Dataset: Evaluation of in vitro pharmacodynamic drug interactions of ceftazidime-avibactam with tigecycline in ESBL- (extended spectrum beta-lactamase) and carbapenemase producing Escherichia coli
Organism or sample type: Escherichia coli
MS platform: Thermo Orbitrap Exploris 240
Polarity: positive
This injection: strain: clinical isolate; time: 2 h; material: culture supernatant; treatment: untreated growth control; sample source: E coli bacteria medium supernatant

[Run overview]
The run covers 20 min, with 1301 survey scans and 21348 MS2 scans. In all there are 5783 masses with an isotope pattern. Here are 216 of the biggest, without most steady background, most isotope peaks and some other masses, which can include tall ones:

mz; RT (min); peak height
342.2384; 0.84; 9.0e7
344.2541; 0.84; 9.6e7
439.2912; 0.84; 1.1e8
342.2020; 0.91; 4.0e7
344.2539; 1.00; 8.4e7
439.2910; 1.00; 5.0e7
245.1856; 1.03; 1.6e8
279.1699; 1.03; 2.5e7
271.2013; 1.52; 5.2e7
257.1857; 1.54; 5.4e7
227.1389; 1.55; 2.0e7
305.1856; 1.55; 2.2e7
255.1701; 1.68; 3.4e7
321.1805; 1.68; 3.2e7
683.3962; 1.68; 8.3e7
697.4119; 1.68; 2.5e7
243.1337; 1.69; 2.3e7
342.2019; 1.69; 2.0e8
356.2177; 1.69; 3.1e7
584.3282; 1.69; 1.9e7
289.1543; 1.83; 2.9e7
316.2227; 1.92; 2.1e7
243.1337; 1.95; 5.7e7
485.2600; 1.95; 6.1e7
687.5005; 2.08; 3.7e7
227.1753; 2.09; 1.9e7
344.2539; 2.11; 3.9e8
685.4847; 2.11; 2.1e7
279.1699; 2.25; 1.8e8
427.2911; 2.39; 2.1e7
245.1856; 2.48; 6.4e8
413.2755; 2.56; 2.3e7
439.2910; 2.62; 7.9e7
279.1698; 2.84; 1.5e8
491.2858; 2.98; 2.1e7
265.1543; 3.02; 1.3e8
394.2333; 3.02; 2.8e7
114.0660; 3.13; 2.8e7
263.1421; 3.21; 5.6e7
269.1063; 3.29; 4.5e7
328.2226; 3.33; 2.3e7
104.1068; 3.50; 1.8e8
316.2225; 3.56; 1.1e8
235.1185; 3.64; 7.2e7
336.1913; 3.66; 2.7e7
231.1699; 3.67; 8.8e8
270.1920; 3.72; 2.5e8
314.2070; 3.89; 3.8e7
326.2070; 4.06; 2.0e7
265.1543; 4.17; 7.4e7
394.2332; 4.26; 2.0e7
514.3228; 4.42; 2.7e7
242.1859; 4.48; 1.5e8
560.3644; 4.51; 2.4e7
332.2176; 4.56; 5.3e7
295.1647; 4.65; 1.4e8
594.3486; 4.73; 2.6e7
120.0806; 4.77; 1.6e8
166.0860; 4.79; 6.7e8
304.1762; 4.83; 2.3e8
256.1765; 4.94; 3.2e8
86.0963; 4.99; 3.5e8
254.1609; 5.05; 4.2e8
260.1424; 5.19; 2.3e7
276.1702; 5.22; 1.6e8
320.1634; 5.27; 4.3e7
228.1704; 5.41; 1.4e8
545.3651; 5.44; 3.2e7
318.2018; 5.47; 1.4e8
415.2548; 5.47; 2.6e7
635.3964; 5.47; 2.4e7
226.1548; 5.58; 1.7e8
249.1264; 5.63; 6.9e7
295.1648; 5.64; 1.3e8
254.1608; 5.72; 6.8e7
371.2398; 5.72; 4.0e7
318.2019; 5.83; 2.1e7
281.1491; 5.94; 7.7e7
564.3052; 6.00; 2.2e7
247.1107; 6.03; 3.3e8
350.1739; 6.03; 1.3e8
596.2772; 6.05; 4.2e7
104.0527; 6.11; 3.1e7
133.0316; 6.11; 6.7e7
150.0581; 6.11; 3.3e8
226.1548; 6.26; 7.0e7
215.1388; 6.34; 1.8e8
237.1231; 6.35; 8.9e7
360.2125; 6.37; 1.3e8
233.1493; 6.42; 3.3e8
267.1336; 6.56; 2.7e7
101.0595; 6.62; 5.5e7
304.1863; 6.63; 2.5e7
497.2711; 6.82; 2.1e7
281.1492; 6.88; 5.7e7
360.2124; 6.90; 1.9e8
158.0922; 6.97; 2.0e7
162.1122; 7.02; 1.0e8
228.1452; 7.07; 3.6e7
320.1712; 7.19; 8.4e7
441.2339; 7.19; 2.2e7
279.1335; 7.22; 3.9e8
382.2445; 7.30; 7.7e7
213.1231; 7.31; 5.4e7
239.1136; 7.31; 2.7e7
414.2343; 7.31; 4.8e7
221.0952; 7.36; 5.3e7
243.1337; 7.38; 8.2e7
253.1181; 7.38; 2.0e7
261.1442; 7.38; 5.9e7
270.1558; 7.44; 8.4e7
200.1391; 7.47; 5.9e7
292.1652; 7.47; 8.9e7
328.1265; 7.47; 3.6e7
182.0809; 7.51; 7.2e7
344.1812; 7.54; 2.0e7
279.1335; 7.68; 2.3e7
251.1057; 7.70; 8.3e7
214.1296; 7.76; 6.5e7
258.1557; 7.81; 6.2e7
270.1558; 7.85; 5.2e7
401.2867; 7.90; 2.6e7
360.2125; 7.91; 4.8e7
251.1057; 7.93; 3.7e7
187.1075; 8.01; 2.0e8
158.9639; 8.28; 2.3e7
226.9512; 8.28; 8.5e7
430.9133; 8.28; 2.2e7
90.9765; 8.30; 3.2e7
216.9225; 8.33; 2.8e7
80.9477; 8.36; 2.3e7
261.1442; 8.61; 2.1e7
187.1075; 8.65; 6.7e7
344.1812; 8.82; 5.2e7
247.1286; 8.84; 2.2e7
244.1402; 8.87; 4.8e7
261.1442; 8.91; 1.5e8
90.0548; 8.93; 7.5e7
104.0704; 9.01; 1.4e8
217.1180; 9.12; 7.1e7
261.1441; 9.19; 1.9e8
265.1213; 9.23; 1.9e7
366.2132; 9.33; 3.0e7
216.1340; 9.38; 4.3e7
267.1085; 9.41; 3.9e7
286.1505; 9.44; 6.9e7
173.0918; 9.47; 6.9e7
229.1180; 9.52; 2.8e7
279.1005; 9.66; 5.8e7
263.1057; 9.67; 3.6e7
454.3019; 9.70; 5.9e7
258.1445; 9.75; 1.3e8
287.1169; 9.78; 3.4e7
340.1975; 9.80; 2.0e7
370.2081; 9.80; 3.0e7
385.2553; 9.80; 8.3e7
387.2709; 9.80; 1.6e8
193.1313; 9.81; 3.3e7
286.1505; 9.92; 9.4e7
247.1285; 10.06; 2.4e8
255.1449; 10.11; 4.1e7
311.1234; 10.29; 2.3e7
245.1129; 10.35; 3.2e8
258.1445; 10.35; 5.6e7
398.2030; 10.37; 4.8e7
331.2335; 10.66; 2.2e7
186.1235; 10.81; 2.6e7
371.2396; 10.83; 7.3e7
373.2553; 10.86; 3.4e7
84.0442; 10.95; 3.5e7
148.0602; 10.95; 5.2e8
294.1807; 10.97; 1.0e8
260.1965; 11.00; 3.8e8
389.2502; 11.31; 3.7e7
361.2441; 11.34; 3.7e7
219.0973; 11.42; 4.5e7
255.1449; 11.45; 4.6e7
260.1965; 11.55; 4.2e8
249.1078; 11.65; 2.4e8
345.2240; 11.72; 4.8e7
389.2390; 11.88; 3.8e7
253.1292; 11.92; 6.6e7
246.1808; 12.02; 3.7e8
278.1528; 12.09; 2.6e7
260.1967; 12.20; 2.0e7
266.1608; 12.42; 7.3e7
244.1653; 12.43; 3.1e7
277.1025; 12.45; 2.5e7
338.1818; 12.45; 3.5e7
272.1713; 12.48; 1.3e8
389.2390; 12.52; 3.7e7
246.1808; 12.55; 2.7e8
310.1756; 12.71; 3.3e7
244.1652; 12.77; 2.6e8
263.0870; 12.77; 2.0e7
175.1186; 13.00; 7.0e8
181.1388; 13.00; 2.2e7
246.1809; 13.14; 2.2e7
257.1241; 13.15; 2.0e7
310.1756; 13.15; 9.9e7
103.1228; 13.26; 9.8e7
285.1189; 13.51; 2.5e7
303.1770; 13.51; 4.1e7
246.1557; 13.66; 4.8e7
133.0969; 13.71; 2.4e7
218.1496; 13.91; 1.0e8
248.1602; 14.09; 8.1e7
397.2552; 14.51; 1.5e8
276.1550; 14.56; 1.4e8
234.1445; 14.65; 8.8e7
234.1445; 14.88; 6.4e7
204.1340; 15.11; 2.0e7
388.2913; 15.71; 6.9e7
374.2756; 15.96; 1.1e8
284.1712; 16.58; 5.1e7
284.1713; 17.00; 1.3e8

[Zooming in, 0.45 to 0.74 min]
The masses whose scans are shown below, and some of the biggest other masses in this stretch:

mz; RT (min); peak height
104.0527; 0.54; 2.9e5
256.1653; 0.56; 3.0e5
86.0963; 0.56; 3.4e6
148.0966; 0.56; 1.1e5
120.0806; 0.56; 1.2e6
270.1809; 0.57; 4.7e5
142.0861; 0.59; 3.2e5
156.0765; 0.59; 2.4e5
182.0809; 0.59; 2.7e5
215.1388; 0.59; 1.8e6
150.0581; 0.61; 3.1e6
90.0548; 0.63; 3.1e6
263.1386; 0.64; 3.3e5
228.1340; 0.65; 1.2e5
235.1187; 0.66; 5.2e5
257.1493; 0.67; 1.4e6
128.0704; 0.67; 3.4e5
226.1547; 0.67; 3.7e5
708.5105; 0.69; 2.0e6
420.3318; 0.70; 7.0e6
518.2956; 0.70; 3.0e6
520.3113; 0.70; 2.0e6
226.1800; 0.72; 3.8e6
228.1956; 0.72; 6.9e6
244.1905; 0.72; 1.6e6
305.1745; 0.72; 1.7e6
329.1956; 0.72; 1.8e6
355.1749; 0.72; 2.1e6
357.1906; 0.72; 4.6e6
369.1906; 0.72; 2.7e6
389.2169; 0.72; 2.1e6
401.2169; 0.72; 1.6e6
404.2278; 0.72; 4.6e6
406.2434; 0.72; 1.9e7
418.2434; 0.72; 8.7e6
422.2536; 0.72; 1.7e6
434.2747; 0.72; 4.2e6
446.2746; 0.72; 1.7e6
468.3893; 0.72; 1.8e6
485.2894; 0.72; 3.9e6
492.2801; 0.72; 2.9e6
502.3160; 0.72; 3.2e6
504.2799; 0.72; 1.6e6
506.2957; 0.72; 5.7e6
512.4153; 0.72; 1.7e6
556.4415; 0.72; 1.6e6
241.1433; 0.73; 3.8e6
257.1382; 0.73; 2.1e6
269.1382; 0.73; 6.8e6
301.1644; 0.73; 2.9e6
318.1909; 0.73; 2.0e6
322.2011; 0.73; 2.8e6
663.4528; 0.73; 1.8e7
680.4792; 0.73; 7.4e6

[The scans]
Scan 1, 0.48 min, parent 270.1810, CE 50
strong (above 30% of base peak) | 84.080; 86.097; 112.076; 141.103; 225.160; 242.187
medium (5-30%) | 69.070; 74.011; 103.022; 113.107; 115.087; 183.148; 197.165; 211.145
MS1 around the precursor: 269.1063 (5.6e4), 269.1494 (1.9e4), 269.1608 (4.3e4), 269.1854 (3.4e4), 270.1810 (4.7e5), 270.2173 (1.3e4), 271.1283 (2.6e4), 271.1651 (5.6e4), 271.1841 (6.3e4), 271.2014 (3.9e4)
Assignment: Ion formula C13H24N3O3+; adduct and structure open. Confidence 0.94. Class: Carboxylic acids and derivatives.
Assigned peaks:
69.070 = C5H9+
84.080 = C5H10N+ (C8H14N2O3 lost)
86.097 = C5H12N+ (C8H12N2O3 lost)
112.076 = C6H10NO+ (C7H14N2O2 lost)
113.107 = C6H13N2+ (C7H11NO3 lost)
115.087 = C5H11N2O+ (C8H13NO2 lost)
141.103 = C7H13N2O+ (C6H11NO2 lost)
197.165 = C11H21N2O+ (C2H3NO2 lost)
211.145 = C11H19N2O2+ (C2H5NO lost)
225.160 = C12H21N2O2+ (CH3NO lost)

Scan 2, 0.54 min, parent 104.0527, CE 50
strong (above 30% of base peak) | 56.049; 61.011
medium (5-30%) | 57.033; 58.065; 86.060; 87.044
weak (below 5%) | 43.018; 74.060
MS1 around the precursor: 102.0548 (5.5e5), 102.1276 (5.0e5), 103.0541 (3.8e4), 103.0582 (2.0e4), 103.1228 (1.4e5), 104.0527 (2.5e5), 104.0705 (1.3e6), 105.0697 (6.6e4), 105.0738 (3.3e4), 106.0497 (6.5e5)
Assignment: Likely formula C4H9NS ([M+H]+, ion C4H10NS+). Confidence 0.93.
Candidates for C4H9NS [M+H]+, with the chance of each:
CSCCC=N (in silico) (17%)
1-(methylsulfanylmethyl)aziridine, CSCN1CC1 (10%)
N-(methylsulfanylmethyl)ethenamine, C=CNCSC (5%)
not listed (68%)
Assigned peaks:
56.049 = C3H6N+ (CH4S lost)
58.065 = C3H8N+ (CH2S lost)
61.011 = C2H5S+ (C2H5N lost)

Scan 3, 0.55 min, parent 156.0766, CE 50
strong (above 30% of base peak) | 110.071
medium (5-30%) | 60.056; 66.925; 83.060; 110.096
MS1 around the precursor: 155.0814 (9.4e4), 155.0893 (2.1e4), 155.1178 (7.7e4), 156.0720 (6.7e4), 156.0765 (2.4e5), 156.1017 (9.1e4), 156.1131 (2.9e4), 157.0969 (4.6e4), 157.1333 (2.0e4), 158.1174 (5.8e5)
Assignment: Likely formula C6H9N3O2 ([M+H]+, ion C6H10N3O2+). Confidence 0.99. Class: Carboxylic acids and derivatives.
Candidates for C6H9N3O2 [M+H]+, with the chance of each:
histidine, NC(Cc1c[nH]cn1)C(=O)O (45%)
not listed (55%)
Assigned peaks:
83.060 = C4H7N2+ (C2H3NO2 lost)
110.071 = C5H8N3+ (CH2O2 lost)

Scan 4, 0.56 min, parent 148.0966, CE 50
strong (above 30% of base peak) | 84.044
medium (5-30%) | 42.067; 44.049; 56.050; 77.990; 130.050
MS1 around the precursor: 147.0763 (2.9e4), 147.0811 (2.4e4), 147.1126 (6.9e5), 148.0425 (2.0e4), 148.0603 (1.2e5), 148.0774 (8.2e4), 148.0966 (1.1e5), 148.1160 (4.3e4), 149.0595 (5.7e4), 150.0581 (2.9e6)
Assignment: Ion formula C6H14NO3+; adduct and structure open. Confidence 1.00.
Assigned peaks:
44.049 = C2H6N+ (C4H8O3 lost)
56.050 = C3H6N+ (C3H8O3 lost)
84.044 = C4H6NO+

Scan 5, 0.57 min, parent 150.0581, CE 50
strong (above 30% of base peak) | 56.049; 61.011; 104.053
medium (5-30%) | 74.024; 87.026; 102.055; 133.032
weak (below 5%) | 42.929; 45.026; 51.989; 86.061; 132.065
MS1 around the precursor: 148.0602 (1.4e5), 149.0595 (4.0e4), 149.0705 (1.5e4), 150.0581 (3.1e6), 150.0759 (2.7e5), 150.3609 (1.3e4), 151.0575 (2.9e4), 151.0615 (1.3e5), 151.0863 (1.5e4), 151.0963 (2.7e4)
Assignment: Putatively Methionine (C5H11NO2S, [M+H]+): O=C(O)C(N)CCSC. Belongs to Carboxylic acids and derivatives.
Assigned peaks:
56.049 = C3H6N+ (C2H6O2S lost)
61.011 = C2H5S+ (C3H7NO2 lost)
74.024 = C2H4NO2+ (C3H8S lost)
87.026 = C4H7S+ (CH5NO2 lost)
102.055 = C4H8NO2+ (CH4S lost)
104.053 = C4H10NS+ (CH2O2 lost)
133.032 = C5H9O2S+ (NH3 lost)

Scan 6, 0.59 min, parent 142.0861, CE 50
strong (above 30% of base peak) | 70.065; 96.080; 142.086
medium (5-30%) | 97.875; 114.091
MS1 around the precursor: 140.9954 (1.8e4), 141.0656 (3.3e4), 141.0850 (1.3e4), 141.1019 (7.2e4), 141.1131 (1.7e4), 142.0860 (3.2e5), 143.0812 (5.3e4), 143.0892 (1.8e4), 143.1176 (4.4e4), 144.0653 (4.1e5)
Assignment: Ion formula C7H12NO2+; adduct and structure open. Confidence 1.00.
Candidates for C7H11NO2 [M+H]+, with the chance of each:
CC1OC(=O)C2CCCN12 (14%)
not listed (86%)
Assigned peaks:
70.065 = C4H8N+ (C3H4O2 lost)
96.080 = C6H10N+ (CH2O2 lost)
114.091 = C6H12NO+ (CO lost)
142.086 = C7H12NO2+ (precursor)

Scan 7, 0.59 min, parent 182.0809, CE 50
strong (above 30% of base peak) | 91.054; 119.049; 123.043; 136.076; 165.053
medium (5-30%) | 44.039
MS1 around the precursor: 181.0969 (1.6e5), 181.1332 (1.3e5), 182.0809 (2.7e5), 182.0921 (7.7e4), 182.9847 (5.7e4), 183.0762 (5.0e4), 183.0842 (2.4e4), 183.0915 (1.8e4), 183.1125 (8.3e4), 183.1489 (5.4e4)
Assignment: [M+H]+, C9H11NO3, NC(Cc1ccc(O)cc1)C(=O)O, Tyrosine [level 2].
Assigned peaks:
91.054 = C7H7+ (C2H5NO3 lost)
119.049 = C8H7O+ (CH5NO2 lost)
123.043 = C7H7O2+ (C2H5NO lost)
136.076 = C8H10NO+ (CH2O2 lost)

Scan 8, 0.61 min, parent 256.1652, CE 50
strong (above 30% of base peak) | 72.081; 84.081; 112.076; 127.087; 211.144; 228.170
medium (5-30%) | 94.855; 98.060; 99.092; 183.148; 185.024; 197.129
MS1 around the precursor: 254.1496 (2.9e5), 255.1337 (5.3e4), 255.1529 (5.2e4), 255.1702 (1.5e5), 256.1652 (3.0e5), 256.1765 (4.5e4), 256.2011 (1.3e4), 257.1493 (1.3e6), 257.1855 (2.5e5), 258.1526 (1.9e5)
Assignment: Ion formula C12H22N3O3+; adduct and structure open. Confidence 0.99. Class: Carboxylic acids and derivatives.
Assigned peaks:
72.081 = C4H10N+ (C8H12N2O3 lost)
84.081 = C5H10N+ (C7H12N2O3 lost)
98.060 = C5H8NO+ (C7H14N2O2 lost)
99.092 = C5H11N2+ (C7H11NO3 lost)
112.076 = C6H10NO+ (C6H12N2O2 lost)
127.087 = C6H11N2O+ (C6H11NO2 lost)
183.148 = C10H19N2O+ (C2H3NO2 lost)
197.129 = C10H17N2O2+ (C2H5NO lost)
211.144 = C11H19N2O2+ (CH3NO lost)
228.170 = C11H22N3O2+ (CO lost)

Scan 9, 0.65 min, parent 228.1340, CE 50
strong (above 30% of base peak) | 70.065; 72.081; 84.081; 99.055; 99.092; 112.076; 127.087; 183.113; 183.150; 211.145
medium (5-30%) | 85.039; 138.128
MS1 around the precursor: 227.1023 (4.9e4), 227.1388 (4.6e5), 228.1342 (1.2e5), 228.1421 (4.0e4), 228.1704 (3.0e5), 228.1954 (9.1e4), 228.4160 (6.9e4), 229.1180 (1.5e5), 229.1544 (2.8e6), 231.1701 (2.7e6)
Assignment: Ion formula C10H18N3O3+; adduct and structure open. Another ion of the same compound would help confirm this. Confidence 0.97.
Assigned peaks:
70.065 = C4H8N+ (C6H10N2O3 lost)
72.081 = C4H10N+ (C6H8N2O3 lost)
84.081 = C5H10N+ (C5H8N2O3 lost)
85.039 = C3H5N2O+ (C7H13NO2 lost)
99.055 = C4H7N2O+ (C6H11NO2 lost)
99.092 = C5H11N2+ (C5H7NO3 lost)
112.076 = C6H10NO+ (C4H8N2O2 lost)
127.087 = C6H11N2O+ (C4H7NO2 lost)
138.128 = C9H16N+ (CH2N2O3 lost)
183.113 = C9H15N2O2+ (CH3NO lost)

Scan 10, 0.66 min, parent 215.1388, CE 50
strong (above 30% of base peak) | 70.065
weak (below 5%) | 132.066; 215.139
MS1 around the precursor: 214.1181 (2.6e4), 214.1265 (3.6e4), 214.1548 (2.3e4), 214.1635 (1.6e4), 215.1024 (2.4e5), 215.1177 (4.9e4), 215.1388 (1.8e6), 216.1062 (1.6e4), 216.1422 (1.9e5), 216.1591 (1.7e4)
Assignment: C10H18N2O3, [M+H]+: H-Pro-Val-OH or an isomer (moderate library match). CC(C)C(NC(=O)C1CCCN1)C(=O)O.
Assigned peaks:
70.065 = C4H8N+ (C6H11NO3 lost)
215.139 = C10H19N2O3+ (precursor)

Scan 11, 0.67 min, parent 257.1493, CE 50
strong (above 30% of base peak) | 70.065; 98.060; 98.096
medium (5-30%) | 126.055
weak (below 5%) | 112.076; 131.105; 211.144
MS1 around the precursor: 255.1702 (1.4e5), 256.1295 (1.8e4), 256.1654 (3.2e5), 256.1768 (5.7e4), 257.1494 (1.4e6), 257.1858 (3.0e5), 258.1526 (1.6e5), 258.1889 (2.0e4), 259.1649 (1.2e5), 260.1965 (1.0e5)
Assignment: Likely formula C12H20N2O4 ([M+H]+, ion C12H21N2O4+). Confidence 0.75.
Candidates for C12H20N2O4 [M+H]+, with the chance of each:
CCC(C)C(NC(=O)CN1CCCC1=O)C(=O)O (10%)
CC(C)CC(NC(=O)C1CCCN1C=O)C(=O)O (in silico) (6%)
CCC(C)C(NC(=O)C1CCCN1C=O)C(=O)O (in silico) (5%)
CC(C)CC(NC(=O)CN1CCCC1=O)C(=O)O (3%)
not listed (76%)
Assigned peaks:
70.065 = C4H8N+ (C8H13NO4 lost)
98.060 = C5H8NO+ (C7H13NO3 lost)
98.096 = C6H12N+ (C6H9NO4 lost)
112.076 = C6H10NO+ (C6H11NO3 lost)
126.055 = C6H8NO2+ (C6H13NO2 lost)
211.144 = C11H19N2O2+ (CH2O2 lost)

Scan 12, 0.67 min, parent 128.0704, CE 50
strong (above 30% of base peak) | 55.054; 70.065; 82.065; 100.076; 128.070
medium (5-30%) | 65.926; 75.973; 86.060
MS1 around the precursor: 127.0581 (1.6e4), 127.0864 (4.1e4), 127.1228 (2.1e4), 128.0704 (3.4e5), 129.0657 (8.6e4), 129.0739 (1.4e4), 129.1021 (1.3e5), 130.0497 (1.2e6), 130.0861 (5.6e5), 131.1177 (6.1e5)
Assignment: Ion formula C6H10NO2+; adduct and structure open. Confidence 0.99.
Candidates for C6H9NO2 [M+H]+, with the chance of each:
5,6,7,7a-tetrahydro-3H-pyrrolo[1,2-c][1,3]oxazol-1-one, O=C1OCN2CCCC12 (21%)
not listed (79%)
Assigned peaks:
55.054 = C4H7+ (C2H3NO2 lost)
70.065 = C4H8N+ (C2H2O2 lost)
82.065 = C5H8N+ (CH2O2 lost)
86.060 = C4H8NO+ (C2H2O lost)
100.076 = C5H10NO+ (CO lost)
128.070 = C6H10NO2+ (precursor)

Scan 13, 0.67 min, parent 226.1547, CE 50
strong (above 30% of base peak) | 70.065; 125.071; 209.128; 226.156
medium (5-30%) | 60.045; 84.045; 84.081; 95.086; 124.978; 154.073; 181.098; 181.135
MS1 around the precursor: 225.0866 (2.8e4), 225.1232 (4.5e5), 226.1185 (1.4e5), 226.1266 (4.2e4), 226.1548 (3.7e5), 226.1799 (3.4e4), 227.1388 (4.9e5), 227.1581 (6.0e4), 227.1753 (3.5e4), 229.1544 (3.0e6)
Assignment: Ion formula C11H20N3O2+; adduct and structure open. Confidence 0.99. Class: Carboxylic acids and derivatives.
Assigned peaks:
60.045 = C2H6NO+ (C9H14N2O lost)
70.065 = C4H8N+ (C7H12N2O2 lost)
84.045 = C4H6NO+ (C7H14N2O lost)
84.081 = C5H10N+ (C6H10N2O2 lost)
95.086 = C7H11+ (C4H9N3O2 lost)
125.071 = C6H9N2O+ (C5H11NO lost)
154.073 = C7H10N2O2+•
181.098 = C9H13N2O2+ (C2H7N lost)
209.128 = C11H17N2O2+ (NH3 lost)
226.156 = C11H20N3O2+ (precursor)

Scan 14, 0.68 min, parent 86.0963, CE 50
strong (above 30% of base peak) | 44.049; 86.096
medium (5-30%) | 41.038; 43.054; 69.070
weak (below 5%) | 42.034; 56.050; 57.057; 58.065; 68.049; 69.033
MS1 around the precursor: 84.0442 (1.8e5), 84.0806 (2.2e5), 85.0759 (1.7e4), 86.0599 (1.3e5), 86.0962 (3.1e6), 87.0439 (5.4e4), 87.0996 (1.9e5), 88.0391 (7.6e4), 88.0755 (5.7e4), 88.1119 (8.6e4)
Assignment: Ion formula C5H12N+; adduct and structure open. Confidence 1.00.
Assigned peaks:
41.038 = C3H5+ (C2H7N lost)
42.034 = C2H4N+ (C3H8 lost)
43.054 = C3H7+ (C2H5N lost)
44.049 = C2H6N+ (C3H6 lost)
58.065 = C3H8N+ (C2H4 lost)
69.070 = C5H9+ (NH3 lost)
86.096 = C5H12N+ (precursor)

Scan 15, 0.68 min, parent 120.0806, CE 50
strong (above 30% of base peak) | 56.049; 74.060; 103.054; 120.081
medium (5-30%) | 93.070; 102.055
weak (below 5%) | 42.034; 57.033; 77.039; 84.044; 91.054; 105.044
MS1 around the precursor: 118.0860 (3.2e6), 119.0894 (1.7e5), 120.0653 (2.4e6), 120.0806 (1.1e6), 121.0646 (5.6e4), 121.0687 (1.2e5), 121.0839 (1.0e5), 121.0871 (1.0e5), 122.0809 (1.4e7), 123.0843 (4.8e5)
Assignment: Ion formula C8H10N+; adduct and structure open. May be an in-source fragment. Confidence 1.00.
Assigned peaks:
42.034 = C2H4N+ (C6H6 lost)
56.049 = C3H6N+ (C5H4 lost)
77.039 = C6H5+ (C2H5N lost)
91.054 = C7H7+ (CH3N lost)
93.070 = C7H9+ (HCN lost)
103.054 = C8H7+ (NH3 lost)
120.081 = C8H10N+ (precursor)

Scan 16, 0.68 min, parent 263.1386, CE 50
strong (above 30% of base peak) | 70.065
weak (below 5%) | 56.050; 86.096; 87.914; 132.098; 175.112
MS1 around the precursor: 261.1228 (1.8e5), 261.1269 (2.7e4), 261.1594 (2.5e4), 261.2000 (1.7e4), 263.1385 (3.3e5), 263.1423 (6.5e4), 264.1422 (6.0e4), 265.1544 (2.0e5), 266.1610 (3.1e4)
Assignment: Likely formula C14H18N2O3 ([M+H]+, ion C14H19N2O3+). Confidence 0.96.
Candidates for C14H18N2O3 [M+H]+, with the chance of each:
Prolylyphenylalanine, O=C(O)C(Cc1ccccc1)NC(=O)C1CCCN1 (16%)
not listed (84%)
Assigned peaks:
56.050 = C3H6N+
70.065 = C4H8N+ (C10H11NO3 lost)
86.096 = C5H12N+ (C9H7NO3 lost)
175.112 = C12H15O+ (C2H4N2O2 lost)

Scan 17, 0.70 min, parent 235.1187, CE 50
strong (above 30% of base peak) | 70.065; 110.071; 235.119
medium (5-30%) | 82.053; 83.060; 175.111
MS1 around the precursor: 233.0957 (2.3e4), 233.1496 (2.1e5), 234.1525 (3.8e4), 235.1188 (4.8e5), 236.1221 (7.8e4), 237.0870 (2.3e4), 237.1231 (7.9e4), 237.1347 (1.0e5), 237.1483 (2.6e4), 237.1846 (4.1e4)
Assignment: Ion formula C11H15N4O2+; adduct and structure open. Confidence 1.00. Class: Carboxylic acids and derivatives.
Assigned peaks:
70.065 = C4H8N+ (C7H7N3O2 lost)
83.060 = C4H7N2+ (C7H8N2O2 lost)
110.071 = C5H8N3+ (C6H7NO2 lost)
235.119 = C11H15N4O2+ (precursor)

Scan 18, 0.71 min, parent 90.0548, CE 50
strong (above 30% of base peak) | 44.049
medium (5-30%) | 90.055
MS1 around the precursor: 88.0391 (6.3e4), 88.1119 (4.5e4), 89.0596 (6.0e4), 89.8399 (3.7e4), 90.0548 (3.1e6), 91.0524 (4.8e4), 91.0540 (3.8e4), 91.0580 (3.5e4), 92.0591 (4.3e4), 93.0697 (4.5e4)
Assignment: [M+H]+ of C3H7NO2; best candidate, uncertain: Alanine, CC(N)C(=O)O. Confidence 0.51. Class: Carboxylic acids and derivatives.
Candidates for C3H7NO2 [M+H]+, with the chance of each:
Alanine, CC(N)C(=O)O (51%)
Sarcosine, CNCC(=O)O (13%)
not listed (36%)
Assigned peaks:
44.049 = C2H6N+ (CH2O2 lost)
90.055 = C3H8NO2+ (precursor)

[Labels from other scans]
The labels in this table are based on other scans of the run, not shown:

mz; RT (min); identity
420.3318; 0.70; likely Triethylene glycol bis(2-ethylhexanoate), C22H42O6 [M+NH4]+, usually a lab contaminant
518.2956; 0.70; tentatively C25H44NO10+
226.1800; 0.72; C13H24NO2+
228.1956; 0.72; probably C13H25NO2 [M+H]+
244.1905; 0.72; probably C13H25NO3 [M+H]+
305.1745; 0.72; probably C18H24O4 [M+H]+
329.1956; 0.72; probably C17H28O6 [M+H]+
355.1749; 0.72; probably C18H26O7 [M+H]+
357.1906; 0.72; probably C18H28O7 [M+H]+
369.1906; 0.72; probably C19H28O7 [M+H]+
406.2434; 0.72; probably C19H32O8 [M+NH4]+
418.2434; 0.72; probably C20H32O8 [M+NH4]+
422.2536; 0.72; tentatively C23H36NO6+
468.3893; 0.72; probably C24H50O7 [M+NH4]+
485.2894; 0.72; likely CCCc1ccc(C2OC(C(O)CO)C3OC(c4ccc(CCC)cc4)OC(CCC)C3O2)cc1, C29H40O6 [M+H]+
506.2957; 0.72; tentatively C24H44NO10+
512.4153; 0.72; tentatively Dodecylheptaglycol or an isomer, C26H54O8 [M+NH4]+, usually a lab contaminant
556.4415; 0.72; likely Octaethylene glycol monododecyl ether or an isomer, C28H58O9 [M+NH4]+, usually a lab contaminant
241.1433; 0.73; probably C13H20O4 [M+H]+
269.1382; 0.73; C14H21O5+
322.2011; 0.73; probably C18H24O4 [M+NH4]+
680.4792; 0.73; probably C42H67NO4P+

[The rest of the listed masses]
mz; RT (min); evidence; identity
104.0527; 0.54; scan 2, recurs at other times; probably C4H9NS [M+H]+ (perhaps background, or a peak's tail)
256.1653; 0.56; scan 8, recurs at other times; C12H22N3O3+ (perhaps background, or a peak's tail)
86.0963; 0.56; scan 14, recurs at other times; C5H12N+ (perhaps background, or a peak's tail)
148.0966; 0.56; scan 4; C6H14NO3+
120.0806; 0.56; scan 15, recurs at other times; C8H10N+ (perhaps background, or a peak's tail)
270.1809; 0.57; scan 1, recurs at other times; C13H24N3O3+ (perhaps background, or a peak's tail)
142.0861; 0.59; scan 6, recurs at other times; C7H12NO2+ (perhaps background, or a peak's tail)
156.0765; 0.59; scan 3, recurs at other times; probably C6H9N3O2 [M+H]+ (perhaps background, or a peak's tail)
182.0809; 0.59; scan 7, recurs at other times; putatively Tyrosine, C9H11NO3 [M+H]+ (perhaps background, or a peak's tail)
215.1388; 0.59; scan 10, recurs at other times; tentatively H-Pro-Val-OH or an isomer, C10H18N2O3 [M+H]+ (perhaps background, or a peak's tail)
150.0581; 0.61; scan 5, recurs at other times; putatively Methionine, C5H11NO2S [M+H]+ (perhaps background, or a peak's tail)
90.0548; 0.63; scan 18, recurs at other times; tentatively Alanine, C3H7NO2 [M+H]+ (perhaps background, or a peak's tail)
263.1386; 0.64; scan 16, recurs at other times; probably C14H18N2O3 [M+H]+ (perhaps background, or a peak's tail)
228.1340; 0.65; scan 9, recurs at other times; probably C10H18N3O3+ (perhaps background, or a peak's tail)
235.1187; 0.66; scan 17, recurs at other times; C11H15N4O2+ (perhaps background, or a peak's tail)
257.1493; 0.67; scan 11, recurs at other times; probably C12H20N2O4 [M+H]+ (perhaps background, or a peak's tail)
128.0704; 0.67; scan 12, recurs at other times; C6H10NO2+ (perhaps background, or a peak's tail)
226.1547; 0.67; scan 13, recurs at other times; C11H20N3O2+ (perhaps background, or a peak's tail)
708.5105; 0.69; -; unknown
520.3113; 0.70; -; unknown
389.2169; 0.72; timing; probably [M+H]+ of the molecule that gives 406.2434 (C19H32O8)
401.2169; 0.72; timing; probably [M+H]+ of the molecule that gives 418.2434 (C20H32O8)
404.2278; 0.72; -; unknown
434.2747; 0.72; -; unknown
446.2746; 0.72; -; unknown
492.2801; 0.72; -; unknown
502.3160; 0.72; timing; probably [M+NH4]+ of the molecule that gives 485.2894 (C29H40O6)
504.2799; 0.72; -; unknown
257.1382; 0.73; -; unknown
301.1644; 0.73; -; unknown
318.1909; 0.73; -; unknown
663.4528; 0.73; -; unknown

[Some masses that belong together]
- At 0.72 min, 2 masses probably come from one molecule, likely CCCc1ccc(C2OC(C(O)CO)C3OC(c4ccc(CCC)cc4)OC(CCC)C3O2)cc1 (C29H40O6): 485.2894 [M+H]+ and 502.3160 [M+NH4]+.
- At 0.72 min, 2 masses probably come from one molecule, C19H32O8: 406.2434 [M+NH4]+ and 389.2169 [M+H]+.
- At 0.72 min, 2 masses probably come from one molecule, C20H32O8: 418.2434 [M+NH4]+ and 401.2169 [M+H]+.